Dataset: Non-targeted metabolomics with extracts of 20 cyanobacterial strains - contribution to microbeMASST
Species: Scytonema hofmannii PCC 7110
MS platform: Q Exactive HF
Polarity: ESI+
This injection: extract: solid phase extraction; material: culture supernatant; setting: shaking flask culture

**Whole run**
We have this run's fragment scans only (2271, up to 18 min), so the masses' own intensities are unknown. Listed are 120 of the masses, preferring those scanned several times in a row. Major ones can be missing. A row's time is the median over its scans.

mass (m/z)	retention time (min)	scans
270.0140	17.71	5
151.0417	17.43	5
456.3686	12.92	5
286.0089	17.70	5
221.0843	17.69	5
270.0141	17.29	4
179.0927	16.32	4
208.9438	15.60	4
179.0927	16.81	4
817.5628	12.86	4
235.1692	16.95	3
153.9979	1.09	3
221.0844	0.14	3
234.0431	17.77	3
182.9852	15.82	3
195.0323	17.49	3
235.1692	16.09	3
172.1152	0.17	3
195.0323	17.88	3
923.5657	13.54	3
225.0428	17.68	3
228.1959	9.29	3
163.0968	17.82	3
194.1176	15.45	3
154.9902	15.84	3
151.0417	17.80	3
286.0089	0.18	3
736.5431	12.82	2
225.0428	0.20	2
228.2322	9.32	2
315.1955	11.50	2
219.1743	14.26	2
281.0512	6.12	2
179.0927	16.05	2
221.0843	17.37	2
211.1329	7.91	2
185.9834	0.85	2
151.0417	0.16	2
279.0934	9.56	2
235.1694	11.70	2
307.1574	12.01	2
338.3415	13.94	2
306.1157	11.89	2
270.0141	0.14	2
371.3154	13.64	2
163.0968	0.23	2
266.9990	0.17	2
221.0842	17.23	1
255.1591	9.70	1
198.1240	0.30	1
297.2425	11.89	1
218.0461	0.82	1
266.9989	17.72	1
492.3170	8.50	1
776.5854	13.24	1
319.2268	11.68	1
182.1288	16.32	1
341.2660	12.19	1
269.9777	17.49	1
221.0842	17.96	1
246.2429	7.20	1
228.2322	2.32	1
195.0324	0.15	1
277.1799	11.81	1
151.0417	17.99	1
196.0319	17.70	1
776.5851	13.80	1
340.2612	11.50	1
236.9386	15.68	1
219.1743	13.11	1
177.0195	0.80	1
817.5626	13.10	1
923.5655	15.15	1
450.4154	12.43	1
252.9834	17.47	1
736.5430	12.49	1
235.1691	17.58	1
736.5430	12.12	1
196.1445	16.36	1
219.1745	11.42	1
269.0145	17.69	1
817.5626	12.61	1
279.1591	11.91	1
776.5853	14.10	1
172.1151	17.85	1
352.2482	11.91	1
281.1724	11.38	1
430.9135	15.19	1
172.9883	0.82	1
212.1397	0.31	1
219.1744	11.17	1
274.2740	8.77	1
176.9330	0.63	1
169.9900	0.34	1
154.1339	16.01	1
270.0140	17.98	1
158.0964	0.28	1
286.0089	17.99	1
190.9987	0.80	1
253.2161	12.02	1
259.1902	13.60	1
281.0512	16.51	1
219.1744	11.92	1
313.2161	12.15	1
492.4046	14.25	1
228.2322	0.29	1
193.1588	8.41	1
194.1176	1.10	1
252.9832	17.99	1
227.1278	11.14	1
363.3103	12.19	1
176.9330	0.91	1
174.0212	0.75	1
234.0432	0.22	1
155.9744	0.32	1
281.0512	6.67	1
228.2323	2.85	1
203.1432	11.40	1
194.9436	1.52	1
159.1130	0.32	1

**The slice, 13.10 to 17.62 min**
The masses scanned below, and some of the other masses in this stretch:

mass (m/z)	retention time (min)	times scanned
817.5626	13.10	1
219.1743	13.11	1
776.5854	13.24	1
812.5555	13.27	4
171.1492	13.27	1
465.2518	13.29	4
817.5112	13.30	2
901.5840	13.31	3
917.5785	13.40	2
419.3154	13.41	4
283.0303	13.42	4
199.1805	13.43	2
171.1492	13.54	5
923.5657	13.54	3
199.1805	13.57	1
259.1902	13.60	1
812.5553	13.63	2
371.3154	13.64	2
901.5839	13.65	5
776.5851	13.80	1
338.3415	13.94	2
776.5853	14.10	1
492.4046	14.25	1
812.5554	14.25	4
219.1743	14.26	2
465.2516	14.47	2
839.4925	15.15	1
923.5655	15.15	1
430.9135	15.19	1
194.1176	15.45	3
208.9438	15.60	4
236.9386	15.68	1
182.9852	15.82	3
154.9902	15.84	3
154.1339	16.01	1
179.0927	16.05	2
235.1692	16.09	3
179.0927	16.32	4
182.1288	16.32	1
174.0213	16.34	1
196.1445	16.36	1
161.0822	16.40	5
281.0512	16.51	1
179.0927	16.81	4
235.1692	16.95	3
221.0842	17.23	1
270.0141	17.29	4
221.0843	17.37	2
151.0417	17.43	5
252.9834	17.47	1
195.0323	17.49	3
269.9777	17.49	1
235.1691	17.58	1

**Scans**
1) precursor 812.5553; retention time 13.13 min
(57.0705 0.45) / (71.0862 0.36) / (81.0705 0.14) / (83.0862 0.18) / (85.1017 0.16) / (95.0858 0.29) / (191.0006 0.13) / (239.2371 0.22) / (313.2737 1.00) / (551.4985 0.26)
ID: Probably SQDG 32:0, C41H78O12S, as [M+NH4]+.
Annotated peaks:
313.2737 = C19H37O3+
239.2371 = C16H31O+
191.0006 = C6H7O5S+
95.0858 = C7H11+
85.1017 = C6H13+
83.0862 = C6H11+
81.0705 = C6H9+
71.0862 = C5H11+
57.0705 = C4H9+

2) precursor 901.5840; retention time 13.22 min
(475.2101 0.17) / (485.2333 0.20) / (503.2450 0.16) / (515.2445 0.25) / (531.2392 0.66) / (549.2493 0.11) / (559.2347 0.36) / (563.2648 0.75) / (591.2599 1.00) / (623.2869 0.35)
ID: Likely formula C56H76N4O6 ([M+H]+, ion C56H77N4O6+). Class: Tetrapyrroles and derivatives.
Annotated peaks:
623.2869 = C36H39N4O6+
591.2599 = C35H35N4O5+
563.2648 = C34H35N4O4+
559.2347 = C34H31N4O4+
549.2493 = C33H33N4O4+
531.2392 = C33H31N4O3+
475.2101 = C27H29N3O5+•

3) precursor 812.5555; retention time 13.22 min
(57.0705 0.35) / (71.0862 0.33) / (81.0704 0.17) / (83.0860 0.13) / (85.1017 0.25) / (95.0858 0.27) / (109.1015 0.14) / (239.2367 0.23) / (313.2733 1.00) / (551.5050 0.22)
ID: SQDG 16:0_16:0, C41H78O12S, [M+NH4]+; sulfoquinovosyldiacylglycerol by its class-specific fragments. The spectrum gives chain length, not branching or attachment site.
Annotated peaks:
551.5050 = C35H67O4+
239.2367 = C16H31O+
109.1015 = C8H13+
95.0858 = C7H11+
85.1017 = C6H13+
83.0860 = C6H11+
81.0704 = C6H9+
71.0862 = C5H11+
57.0705 = C4H9+

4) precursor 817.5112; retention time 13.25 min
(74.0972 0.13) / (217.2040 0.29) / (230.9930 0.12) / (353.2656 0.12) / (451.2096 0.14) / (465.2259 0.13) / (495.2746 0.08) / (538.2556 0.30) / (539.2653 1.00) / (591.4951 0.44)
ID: Ion formula C41H78NaO12S+; adduct and structure open. This ion alone may not settle the call. Much of the strong signal is not assigned to this ion.

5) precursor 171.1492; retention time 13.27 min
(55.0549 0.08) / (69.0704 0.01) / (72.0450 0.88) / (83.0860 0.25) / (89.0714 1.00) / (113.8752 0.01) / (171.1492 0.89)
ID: Likely formula C9H18N2O ([M+H]+, ion C9H19N2O+).
Candidates for C9H18N2O [M+H]+, with the chance of each:
3-Cyclohexyl-1,1-dimethylurea, CN(C)C(=O)NC1CCCCC1 (0.28)
none of these (0.72)
Annotated peaks:
171.1492 = precursor
89.0714 = C3H9N2O+ loss of C6H10
83.0860 = C6H11+ loss of C3H8N2O
72.0450 = C3H6NO+ loss of C6H13N
55.0549 = C4H7+ loss of C5H12N2O

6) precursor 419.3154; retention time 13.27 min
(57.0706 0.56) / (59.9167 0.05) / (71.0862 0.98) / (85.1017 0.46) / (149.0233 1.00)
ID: Low-mass fragments fit 149.0233 C8H5O3+, 85.1017 C6H13+. Possible markers: 149.0233 (phthalate). No confident formula. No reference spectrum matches.

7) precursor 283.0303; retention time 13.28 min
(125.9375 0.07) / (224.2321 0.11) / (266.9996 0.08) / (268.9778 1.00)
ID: Likely inorganic or metal-containing ion.

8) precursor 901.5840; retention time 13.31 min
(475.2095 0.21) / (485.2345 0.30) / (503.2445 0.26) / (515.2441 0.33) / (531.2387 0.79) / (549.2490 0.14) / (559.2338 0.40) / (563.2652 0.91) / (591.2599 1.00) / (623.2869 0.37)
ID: Likely formula C56H76N4O6 ([M+H]+, ion C56H77N4O6+). Class: Tetrapyrroles and derivatives.
Annotated peaks:
623.2869 = C36H39N4O6+
591.2599 = C35H35N4O5+
563.2652 = C34H35N4O4+
559.2338 = C34H31N4O4+
531.2387 = C33H31N4O3+

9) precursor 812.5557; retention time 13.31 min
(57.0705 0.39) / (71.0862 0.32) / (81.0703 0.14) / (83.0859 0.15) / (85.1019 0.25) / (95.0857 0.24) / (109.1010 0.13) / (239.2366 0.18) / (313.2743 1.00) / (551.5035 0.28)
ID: Fragments are those of a sulfoquinovosyldiacylglycerol. Mass fits SQDG 16:0_16:0, C41H78O12S, as [M+NH4]+.
Annotated peaks:
551.5035 = C35H67O4+
313.2743 = C19H37O3+
239.2366 = C16H31O+
109.1010 = C8H13+
95.0857 = C7H11+
85.1019 = C6H13+
83.0859 = C6H11+
81.0703 = C6H9+
71.0862 = C5H11+
57.0705 = C4H9+

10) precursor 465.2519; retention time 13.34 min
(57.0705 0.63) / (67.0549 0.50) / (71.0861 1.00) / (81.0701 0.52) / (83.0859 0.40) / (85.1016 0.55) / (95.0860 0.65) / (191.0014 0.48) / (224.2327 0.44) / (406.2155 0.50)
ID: Ion formula probably C22H41O8S+.
Annotated peaks:
191.0014 = C6H7O5S+
95.0860 = C7H11+
85.1016 = C6H13+
83.0859 = C6H11+
81.0701 = C6H9+
71.0861 = C5H11+
67.0549 = C5H7+
57.0705 = C4H9+

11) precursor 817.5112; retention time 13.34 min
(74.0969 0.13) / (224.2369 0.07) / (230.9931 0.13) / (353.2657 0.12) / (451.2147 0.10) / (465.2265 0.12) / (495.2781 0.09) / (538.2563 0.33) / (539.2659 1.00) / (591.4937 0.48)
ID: Ion formula C41H78NaO12S+; adduct and structure open. This ion alone may not settle the call. Much of the strong signal is not assigned to this ion.

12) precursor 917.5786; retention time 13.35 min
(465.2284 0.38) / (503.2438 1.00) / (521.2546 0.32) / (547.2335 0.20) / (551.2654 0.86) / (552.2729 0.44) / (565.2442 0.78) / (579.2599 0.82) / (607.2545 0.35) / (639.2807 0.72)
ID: Ion formula probably C56H77N4O7+.
Candidates for C56H76N4O7 [M+H]+, with the chance of each:
C=Cc1c(C)c2cc3nc(c4c5nc(cc6[nH]c(cc1[nH]2)c(C)c6CC)C(C)=C5C(=O)OC4(OC)C(=O)OC)C(CCC(=O)OCC=C(C)CCCC(C)CCCC(C)CCCC(C)C)C3C (0.27)
C=Cc1c2[nH]c(c1C)C=C1N=C(C(=C(O)C(=O)OC)C3=NC(=CC4=NC(=C2)C(C)=C4CC)C(C)=C3C(=O)OC)C(CCC(=O)OCC=C(C)CCCC(C)CCCC(C)CCCC(C)C)C1C (0.04)
none of these (0.69)
Annotated peaks:
579.2599 = C34H35N4O5+
565.2442 = C33H33N4O5+
552.2729 = C30H38N3O7+
551.2654 = C33H35N4O4+
547.2335 = C30H33N3O7+•

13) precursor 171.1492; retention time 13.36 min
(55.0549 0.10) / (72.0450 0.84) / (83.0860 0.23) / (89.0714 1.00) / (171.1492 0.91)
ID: Likely formula C9H18N2O ([M+H]+, ion C9H19N2O+).
Candidates for C9H18N2O [M+H]+, with the chance of each:
3-Cyclohexyl-1,1-dimethylurea, CN(C)C(=O)NC1CCCCC1 (0.28)
none of these (0.72)
Annotated peaks:
171.1492 = precursor
89.0714 = C3H9N2O+ loss of C6H10
83.0860 = C6H11+ loss of C3H8N2O
72.0450 = C3H6NO+ loss of C6H13N
55.0549 = C4H7+ loss of C5H12N2O

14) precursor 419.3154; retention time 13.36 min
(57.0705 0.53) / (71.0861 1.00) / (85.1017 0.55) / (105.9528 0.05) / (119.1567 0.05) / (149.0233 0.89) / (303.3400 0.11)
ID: Candidate ion formulas, none certain: C26H43O4+, score 0.79. Top candidate: [M+H]+ of C26H42O4. If C26H43O4+: fragment formulas: 149.0233 C8H5O3+, 85.1017 C6H13+, 71.0861 C5H11+, 57.0705 C4H9+. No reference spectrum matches.

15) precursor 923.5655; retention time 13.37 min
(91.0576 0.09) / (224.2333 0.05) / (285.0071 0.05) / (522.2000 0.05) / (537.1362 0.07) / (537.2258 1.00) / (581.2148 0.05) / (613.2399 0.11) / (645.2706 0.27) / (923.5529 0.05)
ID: Likely formula C56H76N4O6 ([M+Na]+, ion C56H76N4NaO6+). Class: Tetrapyrroles and derivatives. This ion alone may not settle the call.
Annotated peaks:
522.2000 = C29H29N3NaO5+

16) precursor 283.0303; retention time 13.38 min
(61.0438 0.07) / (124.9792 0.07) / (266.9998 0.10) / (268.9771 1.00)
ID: Likely inorganic or metal-containing ion.

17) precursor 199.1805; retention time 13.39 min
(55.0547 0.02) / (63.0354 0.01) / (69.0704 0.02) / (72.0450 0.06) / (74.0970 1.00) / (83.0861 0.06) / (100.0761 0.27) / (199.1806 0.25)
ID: Likely formula C11H22N2O ([M+H]+, ion C11H23N2O+). Class: Organic carbonic acids and derivatives.
Candidates for C11H22N2O [M+H]+, with the chance of each:
3-cyclohexyl-1,1-diethylurea, CCN(CC)C(=O)NC1CCCCC1 (0.20)
none of these (0.80)
Annotated peaks:
199.1806 = precursor
100.0761 = C5H10NO+ loss of C6H13N
83.0861 = C6H11+ loss of C5H12N2O
74.0970 = C4H12N+ loss of C7H11NO
72.0450 = C3H6NO+ loss of C8H17N

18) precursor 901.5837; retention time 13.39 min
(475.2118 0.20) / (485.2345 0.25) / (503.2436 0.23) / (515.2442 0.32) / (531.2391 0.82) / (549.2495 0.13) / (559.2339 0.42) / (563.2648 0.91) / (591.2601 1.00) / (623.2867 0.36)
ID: Likely formula C56H76N4O6 ([M+H]+, ion C56H77N4O6+). Class: Tetrapyrroles and derivatives.
Annotated peaks:
623.2867 = C36H39N4O6+
591.2601 = C35H35N4O5+
559.2339 = C34H31N4O4+
549.2495 = C33H33N4O4+
531.2391 = C33H31N4O3+
503.2436 = C31H35O6+
475.2118 = C29H31O6+

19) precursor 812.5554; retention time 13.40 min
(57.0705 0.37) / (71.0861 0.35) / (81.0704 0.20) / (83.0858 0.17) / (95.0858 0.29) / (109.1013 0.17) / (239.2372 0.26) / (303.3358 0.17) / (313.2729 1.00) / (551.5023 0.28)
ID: SQDG 16:0_16:0, C41H78O12S, [M+NH4]+; sulfoquinovosyldiacylglycerol by its class-specific fragments.
Annotated peaks:
239.2372 = C16H31O+
109.1013 = C8H13+
95.0858 = C7H11+
83.0858 = C6H11+
81.0704 = C6H9+
71.0861 = C5H11+
57.0705 = C4H9+

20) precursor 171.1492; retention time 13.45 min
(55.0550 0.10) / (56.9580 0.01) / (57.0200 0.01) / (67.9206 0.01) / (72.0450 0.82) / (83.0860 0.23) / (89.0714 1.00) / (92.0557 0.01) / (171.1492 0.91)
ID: Likely formula C9H18N2O ([M+H]+, ion C9H19N2O+).
Candidates for C9H18N2O [M+H]+, with the chance of each:
3-Cyclohexyl-1,1-dimethylurea, CN(C)C(=O)NC1CCCCC1 (0.28)
none of these (0.72)
Annotated peaks:
171.1492 = precursor
89.0714 = C3H9N2O+ loss of C6H10
83.0860 = C6H11+ loss of C3H8N2O
72.0450 = C3H6NO+ loss of C6H13N
55.0550 = C4H7+ loss of C5H12N2O

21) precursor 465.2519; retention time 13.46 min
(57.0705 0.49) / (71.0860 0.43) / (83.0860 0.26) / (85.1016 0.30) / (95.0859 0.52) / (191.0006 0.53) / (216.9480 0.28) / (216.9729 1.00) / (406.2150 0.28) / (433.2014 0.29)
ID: Low-mass fragments fit 95.0859 C7H11+, 85.1016 C6H13+, 83.0860 C6H11+, 71.0860 C5H11+. No confident formula. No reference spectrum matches.

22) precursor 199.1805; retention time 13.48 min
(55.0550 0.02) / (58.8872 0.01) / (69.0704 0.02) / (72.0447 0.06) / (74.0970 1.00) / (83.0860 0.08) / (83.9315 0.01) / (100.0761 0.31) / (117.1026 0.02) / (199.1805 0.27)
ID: Likely formula C11H22N2O ([M+H]+, ion C11H23N2O+). Class: Organic carbonic acids and derivatives.
Candidates for C11H22N2O [M+H]+, with the chance of each:
3-cyclohexyl-1,1-diethylurea, CCN(CC)C(=O)NC1CCCCC1 (0.20)
none of these (0.80)
Annotated peaks:
199.1805 = precursor
100.0761 = C5H10NO+ loss of C6H13N
83.0860 = C6H11+ loss of C5H12N2O
74.0970 = C4H12N+ loss of C7H11NO
72.0447 = C3H6NO+ loss of C8H17N

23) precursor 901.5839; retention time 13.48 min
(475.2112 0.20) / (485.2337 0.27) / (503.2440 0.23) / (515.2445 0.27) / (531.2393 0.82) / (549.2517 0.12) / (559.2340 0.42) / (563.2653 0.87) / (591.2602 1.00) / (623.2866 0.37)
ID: Likely formula C56H76N4O6 ([M+H]+, ion C56H77N4O6+). Class: Tetrapyrroles and derivatives.
Annotated peaks:
623.2866 = C36H39N4O6+
591.2602 = C35H35N4O5+
563.2653 = C34H35N4O4+
559.2340 = C34H31N4O4+
549.2517 = C33H33N4O4+
531.2393 = C33H31N4O3+

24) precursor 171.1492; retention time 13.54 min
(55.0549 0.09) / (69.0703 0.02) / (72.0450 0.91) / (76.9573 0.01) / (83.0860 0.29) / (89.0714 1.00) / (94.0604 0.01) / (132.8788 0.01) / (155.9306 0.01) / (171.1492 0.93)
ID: Likely formula C9H18N2O ([M+H]+, ion C9H19N2O+).
Candidates for C9H18N2O [M+H]+, with the chance of each:
3-Cyclohexyl-1,1-dimethylurea, CN(C)C(=O)NC1CCCCC1 (0.28)
none of these (0.72)
Annotated peaks:
171.1492 = precursor
89.0714 = C3H9N2O+ loss of C6H10
83.0860 = C6H11+ loss of C3H8N2O
72.0450 = C3H6NO+ loss of C6H13N
55.0549 = C4H7+ loss of C5H12N2O

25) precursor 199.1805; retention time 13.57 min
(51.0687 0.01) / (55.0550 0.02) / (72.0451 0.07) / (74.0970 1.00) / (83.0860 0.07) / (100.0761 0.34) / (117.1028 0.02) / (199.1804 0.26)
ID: Likely formula C11H22N2O ([M+H]+, ion C11H23N2O+). Class: Organic carbonic acids and derivatives.
Candidates for C11H22N2O [M+H]+, with the chance of each:
3-cyclohexyl-1,1-diethylurea, CCN(CC)C(=O)NC1CCCCC1 (0.20)
none of these (0.80)
Annotated peaks:
199.1804 = precursor
100.0761 = C5H10NO+ loss of C6H13N
83.0860 = C6H11+ loss of C5H12N2O
74.0970 = C4H12N+ loss of C7H11NO
72.0451 = C3H6NO+ loss of C8H17N

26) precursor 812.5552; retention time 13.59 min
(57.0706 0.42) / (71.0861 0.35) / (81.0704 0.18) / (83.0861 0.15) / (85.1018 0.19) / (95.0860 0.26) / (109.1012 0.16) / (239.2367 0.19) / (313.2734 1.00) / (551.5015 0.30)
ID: SQDG 16:0_16:0, C41H78O12S, [M+NH4]+; sulfoquinovosyldiacylglycerol by its class-specific fragments.
Annotated peaks:
313.2734 = C19H37O3+
239.2367 = C16H31O+
109.1012 = C8H13+
95.0860 = C7H11+
85.1018 = C6H13+
83.0861 = C6H11+
81.0704 = C6H9+
71.0861 = C5H11+
57.0706 = C4H9+

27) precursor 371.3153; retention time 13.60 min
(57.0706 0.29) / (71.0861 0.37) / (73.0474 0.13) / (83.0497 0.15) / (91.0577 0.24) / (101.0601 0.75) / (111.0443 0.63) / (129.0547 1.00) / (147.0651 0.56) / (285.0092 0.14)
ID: Di(2-ethylhexyl) adipate, C22H42O4, [M+H]+, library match (level 2). SMILES CCCCC(CC)COC(=O)CCCCC(=O)OCC(CC)CCCC. Belongs to Lipids and lipid-like molecules > Fatty Acyls.
Annotated peaks:
147.0651 = C6H11O4+
129.0547 = C6H9O3+
111.0443 = C6H7O2+
101.0601 = C5H9O2+
83.0497 = C5H7O+
71.0861 = C5H11+
57.0706 = C4H9+

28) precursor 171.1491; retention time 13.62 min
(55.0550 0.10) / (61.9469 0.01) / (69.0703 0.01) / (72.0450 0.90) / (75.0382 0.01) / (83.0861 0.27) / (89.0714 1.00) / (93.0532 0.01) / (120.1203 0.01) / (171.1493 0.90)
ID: Likely formula C9H18N2O ([M+H]+, ion C9H19N2O+).
Candidates for C9H18N2O [M+H]+, with the chance of each:
3-Cyclohexyl-1,1-dimethylurea, CN(C)C(=O)NC1CCCCC1 (0.28)
none of these (0.72)
Annotated peaks:
171.1493 = precursor
89.0714 = C3H9N2O+ loss of C6H10
83.0861 = C6H11+ loss of C3H8N2O
72.0450 = C3H6NO+ loss of C6H13N
55.0550 = C4H7+ loss of C5H12N2O

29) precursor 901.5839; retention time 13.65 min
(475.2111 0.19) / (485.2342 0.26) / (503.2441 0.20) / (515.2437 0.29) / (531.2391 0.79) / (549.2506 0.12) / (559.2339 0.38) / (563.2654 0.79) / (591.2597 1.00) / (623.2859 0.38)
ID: Likely formula C56H76N4O6 ([M+H]+, ion C56H77N4O6+). Class: Tetrapyrroles and derivatives.
Annotated peaks:
623.2859 = C36H39N4O6+
591.2597 = C35H35N4O5+
563.2654 = C34H35N4O4+
559.2339 = C34H31N4O4+
549.2506 = C33H33N4O4+
531.2391 = C33H31N4O3+
515.2437 = C32H35O6+
475.2111 = C27H29N3O5+•

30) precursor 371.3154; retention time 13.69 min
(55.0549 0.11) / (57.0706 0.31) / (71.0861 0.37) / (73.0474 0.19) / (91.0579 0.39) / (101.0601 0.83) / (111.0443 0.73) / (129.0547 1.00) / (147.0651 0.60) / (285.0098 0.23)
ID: Likely Di(2-ethylhexyl) adipate, CCCCC(CC)COC(=O)CCCCC(=O)OCC(CC)CCCC (C22H42O4, [M+H]+). Class: Fatty Acyls.
Candidates for C22H42O4 [M+H]+, with the chance of each:
Di(2-ethylhexyl) adipate, CCCCC(CC)COC(=O)CCCCC(=O)OCC(CC)CCCC (0.87)
none of these (0.13)
Annotated peaks:
147.0651 = C6H11O4+
129.0547 = C6H9O3+
111.0443 = C6H7O2+
101.0601 = C5H9O2+
71.0861 = C5H11+
57.0706 = C4H9+
55.0549 = C4H7+

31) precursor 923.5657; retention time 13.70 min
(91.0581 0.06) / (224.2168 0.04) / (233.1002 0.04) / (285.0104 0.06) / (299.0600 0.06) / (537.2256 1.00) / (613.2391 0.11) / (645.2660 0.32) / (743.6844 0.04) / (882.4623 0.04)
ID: Likely formula C56H76N4O6 ([M+Na]+, ion C56H76N4NaO6+). Class: Tetrapyrroles and derivatives. This ion alone may not settle the call.
Annotated peaks:
233.1002 = C8H18NaO6+

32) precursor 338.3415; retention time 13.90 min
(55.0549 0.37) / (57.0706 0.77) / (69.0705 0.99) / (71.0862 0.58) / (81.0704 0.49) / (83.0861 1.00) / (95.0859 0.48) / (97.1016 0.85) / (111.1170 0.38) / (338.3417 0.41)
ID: FA 22:1 amide, C22H43NO, [M+H]+ (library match). (fatty acid amide).
Annotated peaks:
338.3417 = precursor
111.1170 = C8H15+
97.1016 = C7H13+
95.0859 = C7H11+
83.0861 = C6H11+
81.0704 = C6H9+
71.0862 = C5H11+
69.0705 = C5H9+
57.0706 = C4H9+
55.0549 = C4H7+

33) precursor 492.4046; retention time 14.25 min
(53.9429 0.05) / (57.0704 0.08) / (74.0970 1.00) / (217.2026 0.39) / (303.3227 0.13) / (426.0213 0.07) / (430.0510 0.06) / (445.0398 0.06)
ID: Ion formula probably C30H54NO4+. A better scan would help confirm this.
Annotated peaks:
57.0704 = C4H9+

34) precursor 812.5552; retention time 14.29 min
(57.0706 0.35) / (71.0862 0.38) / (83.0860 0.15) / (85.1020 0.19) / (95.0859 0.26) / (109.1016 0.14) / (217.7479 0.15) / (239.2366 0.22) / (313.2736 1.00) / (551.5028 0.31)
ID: sulfoquinovosyldiacylglycerol; SQDG 16:0_16:0; C41H78O12S; [M+NH4]+.
Annotated peaks:
313.2736 = C19H37O3+
239.2366 = C16H31O+
109.1016 = C8H13+
95.0859 = C7H11+
85.1020 = C6H13+
83.0860 = C6H11+
71.0862 = C5H11+
57.0706 = C4H9+

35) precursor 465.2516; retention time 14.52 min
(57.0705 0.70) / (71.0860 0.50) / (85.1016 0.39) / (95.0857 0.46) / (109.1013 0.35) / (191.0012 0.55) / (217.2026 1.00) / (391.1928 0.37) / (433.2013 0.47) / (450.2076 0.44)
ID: Low-mass fragments fit 109.1013 C8H13+, 95.0857 C7H11+, 85.1016 C6H13+, 71.0860 C5H11+, 57.0705 C4H9+. No confident formula. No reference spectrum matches.

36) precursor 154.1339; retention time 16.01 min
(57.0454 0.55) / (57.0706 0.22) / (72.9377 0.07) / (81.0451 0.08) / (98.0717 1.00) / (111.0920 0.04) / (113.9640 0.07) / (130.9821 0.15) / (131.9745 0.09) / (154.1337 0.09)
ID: Likely formula C8H15N3 ([M+H]+, ion C8H16N3+).
Annotated peaks:
154.1337 = precursor
98.0717 = C4H8N3+ loss of C4H8
81.0451 = C4H5N2+ loss of C4H11N
57.0706 = C4H9+ loss of C4H7N3
57.0454 = C2H5N2+ loss of C6H11N

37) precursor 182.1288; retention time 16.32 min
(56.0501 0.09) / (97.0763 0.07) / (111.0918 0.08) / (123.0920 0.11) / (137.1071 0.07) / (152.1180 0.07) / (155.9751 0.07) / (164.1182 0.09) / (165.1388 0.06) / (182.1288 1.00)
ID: Ion formula C9H16N3O+; adduct and structure open.
Annotated peaks:
182.1288 = precursor
164.1182 = C9H14N3+ loss of H2O
152.1180 = C8H14N3+ loss of CH2O
137.1071 = C8H13N2+ loss of CH3NO
123.0920 = C7H11N2+ loss of C2H5NO
111.0918 = C6H11N2+ loss of C3H5NO
97.0763 = C5H9N2+ loss of C4H7NO
56.0501 = C3H6N+ loss of C6H10N2O

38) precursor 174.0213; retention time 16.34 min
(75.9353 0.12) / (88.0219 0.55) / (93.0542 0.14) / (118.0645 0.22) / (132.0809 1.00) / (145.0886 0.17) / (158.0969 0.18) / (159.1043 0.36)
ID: Precursor loses C3H2O3 to 88.0219. No confident formula. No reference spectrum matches.

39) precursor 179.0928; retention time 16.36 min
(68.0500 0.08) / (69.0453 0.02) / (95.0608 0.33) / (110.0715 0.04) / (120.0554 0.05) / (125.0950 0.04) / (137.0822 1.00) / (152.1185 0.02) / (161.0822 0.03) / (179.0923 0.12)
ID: Ion formula C8H11N4O+; adduct and structure open.
Annotated peaks:
179.0923 = precursor
137.0822 = C6H9N4+ loss of C2H2O
120.0554 = C6H6N3+ loss of C2H5NO
110.0715 = C5H8N3+ loss of C3H3NO
95.0608 = C5H7N2+ loss of C3H4N2O
68.0500 = C4H6N+ loss of C4H5N3O

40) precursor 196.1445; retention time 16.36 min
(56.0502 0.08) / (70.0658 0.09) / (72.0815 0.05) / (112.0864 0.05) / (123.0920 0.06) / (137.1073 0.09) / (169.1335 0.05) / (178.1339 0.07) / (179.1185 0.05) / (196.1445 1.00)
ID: Ion formula C10H18N3O+; adduct and structure open.
Candidates for C10H17N3O [M+H]+, with the chance of each:
1-amino-8-methyl-3,6-diazatricyclo[4.3.1.13,8]undecan-9-one, CC12CN3CCN(C1)CC(N)(C3)C2=O (0.20)
CC12CN3CN(C1)CC(C)(C3)C2=NO (0.03)
none of these (0.77)
Annotated peaks:
196.1445 = precursor
179.1185 = C10H15N2O+ loss of NH3
178.1339 = C10H16N3+ loss of H2O
169.1335 = C9H17N2O+ loss of HCN
137.1073 = C8H13N2+ loss of C2H5NO
123.0920 = C7H11N2+ loss of C3H7NO
112.0864 = C5H10N3+ loss of C5H8O
72.0815 = C4H10N+ loss of C6H8N2O
70.0658 = C4H8N+ loss of C6H10N2O
56.0502 = C3H6N+ loss of C7H12N2O

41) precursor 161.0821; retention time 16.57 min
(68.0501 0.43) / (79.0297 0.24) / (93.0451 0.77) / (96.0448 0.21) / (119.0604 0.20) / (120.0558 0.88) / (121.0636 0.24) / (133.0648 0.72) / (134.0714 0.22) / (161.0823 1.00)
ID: Ion formula C8H9N4+; adduct and structure open.
Annotated peaks:
161.0823 = precursor
134.0714 = C7H8N3+ loss of HCN
121.0636 = C6H7N3+•
120.0558 = C6H6N3+ loss of C2H3N
119.0604 = C7H7N2+ loss of CH2N2
93.0451 = C5H5N2+ loss of C3H4N2
79.0297 = C4H3N2+ loss of C4H6N2
68.0501 = C4H6N+ loss of C4H3N3

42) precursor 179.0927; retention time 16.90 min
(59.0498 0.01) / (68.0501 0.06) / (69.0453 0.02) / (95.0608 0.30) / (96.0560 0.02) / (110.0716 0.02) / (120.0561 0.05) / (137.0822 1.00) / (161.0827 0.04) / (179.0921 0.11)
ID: Ion formula C8H11N4O+; adduct and structure open.
Annotated peaks:
179.0921 = precursor
137.0822 = C6H9N4+ loss of C2H2O
120.0561 = C6H6N3+ loss of C2H5NO
95.0608 = C5H7N2+ loss of C3H4N2O
68.0501 = C4H6N+ loss of C4H5N3O

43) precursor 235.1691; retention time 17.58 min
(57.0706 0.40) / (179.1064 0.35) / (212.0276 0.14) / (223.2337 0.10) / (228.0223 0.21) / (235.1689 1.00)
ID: Likely formula C15H22O2 ([M+H]+, ion C15H23O2+).
Candidates for C15H22O2 [M+H]+, with the chance of each:
3,5-Ditert-butyl-4-hydroxybenzaldehyde, CC(C)(C)c1cc(C=O)cc(C(C)(C)C)c1O (0.44)
3,5-Di-tert-butylsalicylaldehyde, CC(C)(C)c1cc(C=O)c(O)c(C(C)(C)C)c1 (0.14)
none of these (0.42)
Annotated peaks:
235.1689 = precursor
179.1064 = C11H15O2+ loss of C4H8
57.0706 = C4H9+ loss of C11H14O2

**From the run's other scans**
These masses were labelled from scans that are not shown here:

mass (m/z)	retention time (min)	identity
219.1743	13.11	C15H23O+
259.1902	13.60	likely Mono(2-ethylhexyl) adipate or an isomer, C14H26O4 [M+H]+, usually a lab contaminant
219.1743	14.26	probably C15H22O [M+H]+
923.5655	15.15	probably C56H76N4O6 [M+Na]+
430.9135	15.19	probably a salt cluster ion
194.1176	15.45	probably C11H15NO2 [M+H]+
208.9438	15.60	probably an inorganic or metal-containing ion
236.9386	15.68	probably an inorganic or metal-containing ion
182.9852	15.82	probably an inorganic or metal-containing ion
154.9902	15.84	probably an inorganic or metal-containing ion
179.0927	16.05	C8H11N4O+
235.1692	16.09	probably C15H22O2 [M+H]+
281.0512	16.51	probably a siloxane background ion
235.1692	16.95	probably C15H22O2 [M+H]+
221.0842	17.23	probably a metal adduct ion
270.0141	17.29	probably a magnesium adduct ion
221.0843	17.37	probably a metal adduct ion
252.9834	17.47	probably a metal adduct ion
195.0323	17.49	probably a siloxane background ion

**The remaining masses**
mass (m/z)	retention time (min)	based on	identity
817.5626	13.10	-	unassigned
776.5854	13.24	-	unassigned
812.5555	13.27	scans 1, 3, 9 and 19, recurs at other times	likely SQDG 32:0, C41H78O12S [M+NH4]+ (perhaps background, or a peak's tail)
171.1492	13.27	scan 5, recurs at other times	probably C9H18N2O [M+H]+ (perhaps background, or a peak's tail)
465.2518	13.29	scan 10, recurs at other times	tentatively C22H41O8S+ (perhaps background, or a peak's tail)
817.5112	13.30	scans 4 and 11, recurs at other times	probably C41H78NaO12S+ (the spectrum may be mixed) (perhaps background, or a peak's tail)
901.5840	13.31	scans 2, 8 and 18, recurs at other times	probably C56H76N4O6 [M+H]+ (perhaps background, or a peak's tail)
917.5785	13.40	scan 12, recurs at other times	tentatively C56H77N4O7+ (perhaps background, or a peak's tail)
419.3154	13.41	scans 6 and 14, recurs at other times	unassigned (perhaps background, or a peak's tail)
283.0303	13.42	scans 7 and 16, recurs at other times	probably an inorganic or metal-containing ion (perhaps background, or a peak's tail)
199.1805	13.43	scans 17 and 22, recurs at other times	probably C11H22N2O [M+H]+ (perhaps background, or a peak's tail)
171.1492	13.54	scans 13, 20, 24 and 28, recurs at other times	probably C9H18N2O [M+H]+ (perhaps background, or a peak's tail)
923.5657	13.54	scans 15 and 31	probably C56H76N4O6 [M+Na]+
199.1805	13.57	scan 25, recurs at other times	probably C11H22N2O [M+H]+ (perhaps background, or a peak's tail)
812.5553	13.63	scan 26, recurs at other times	SQDG 16:0_16:0, C41H78O12S [M+NH4]+ (perhaps background, or a peak's tail)
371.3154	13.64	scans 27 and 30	putatively Di(2-ethylhexyl) adipate, C22H42O4 [M+H]+, usually a lab contaminant
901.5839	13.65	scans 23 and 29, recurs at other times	probably C56H76N4O6 [M+H]+ (perhaps background, or a peak's tail)
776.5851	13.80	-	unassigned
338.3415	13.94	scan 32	putatively FA 22:1 amide, C22H43NO [M+H]+, usually a lab contaminant
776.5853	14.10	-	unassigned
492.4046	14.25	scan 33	tentatively C30H54NO4+
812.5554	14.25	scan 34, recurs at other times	SQDG 16:0_16:0, C41H78O12S [M+NH4]+ (perhaps background, or a peak's tail)
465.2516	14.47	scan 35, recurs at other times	unassigned (perhaps background, or a peak's tail)
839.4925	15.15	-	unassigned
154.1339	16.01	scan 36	probably C8H15N3 [M+H]+
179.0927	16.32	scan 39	C8H11N4O+
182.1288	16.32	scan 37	C9H16N3O+
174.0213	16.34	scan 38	unassigned
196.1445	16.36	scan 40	C10H18N3O+
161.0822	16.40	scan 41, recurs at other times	C8H9N4+ (perhaps background, or a peak's tail)
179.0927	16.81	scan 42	C8H11N4O+
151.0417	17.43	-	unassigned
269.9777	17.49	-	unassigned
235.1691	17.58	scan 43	probably C15H22O2 [M+H]+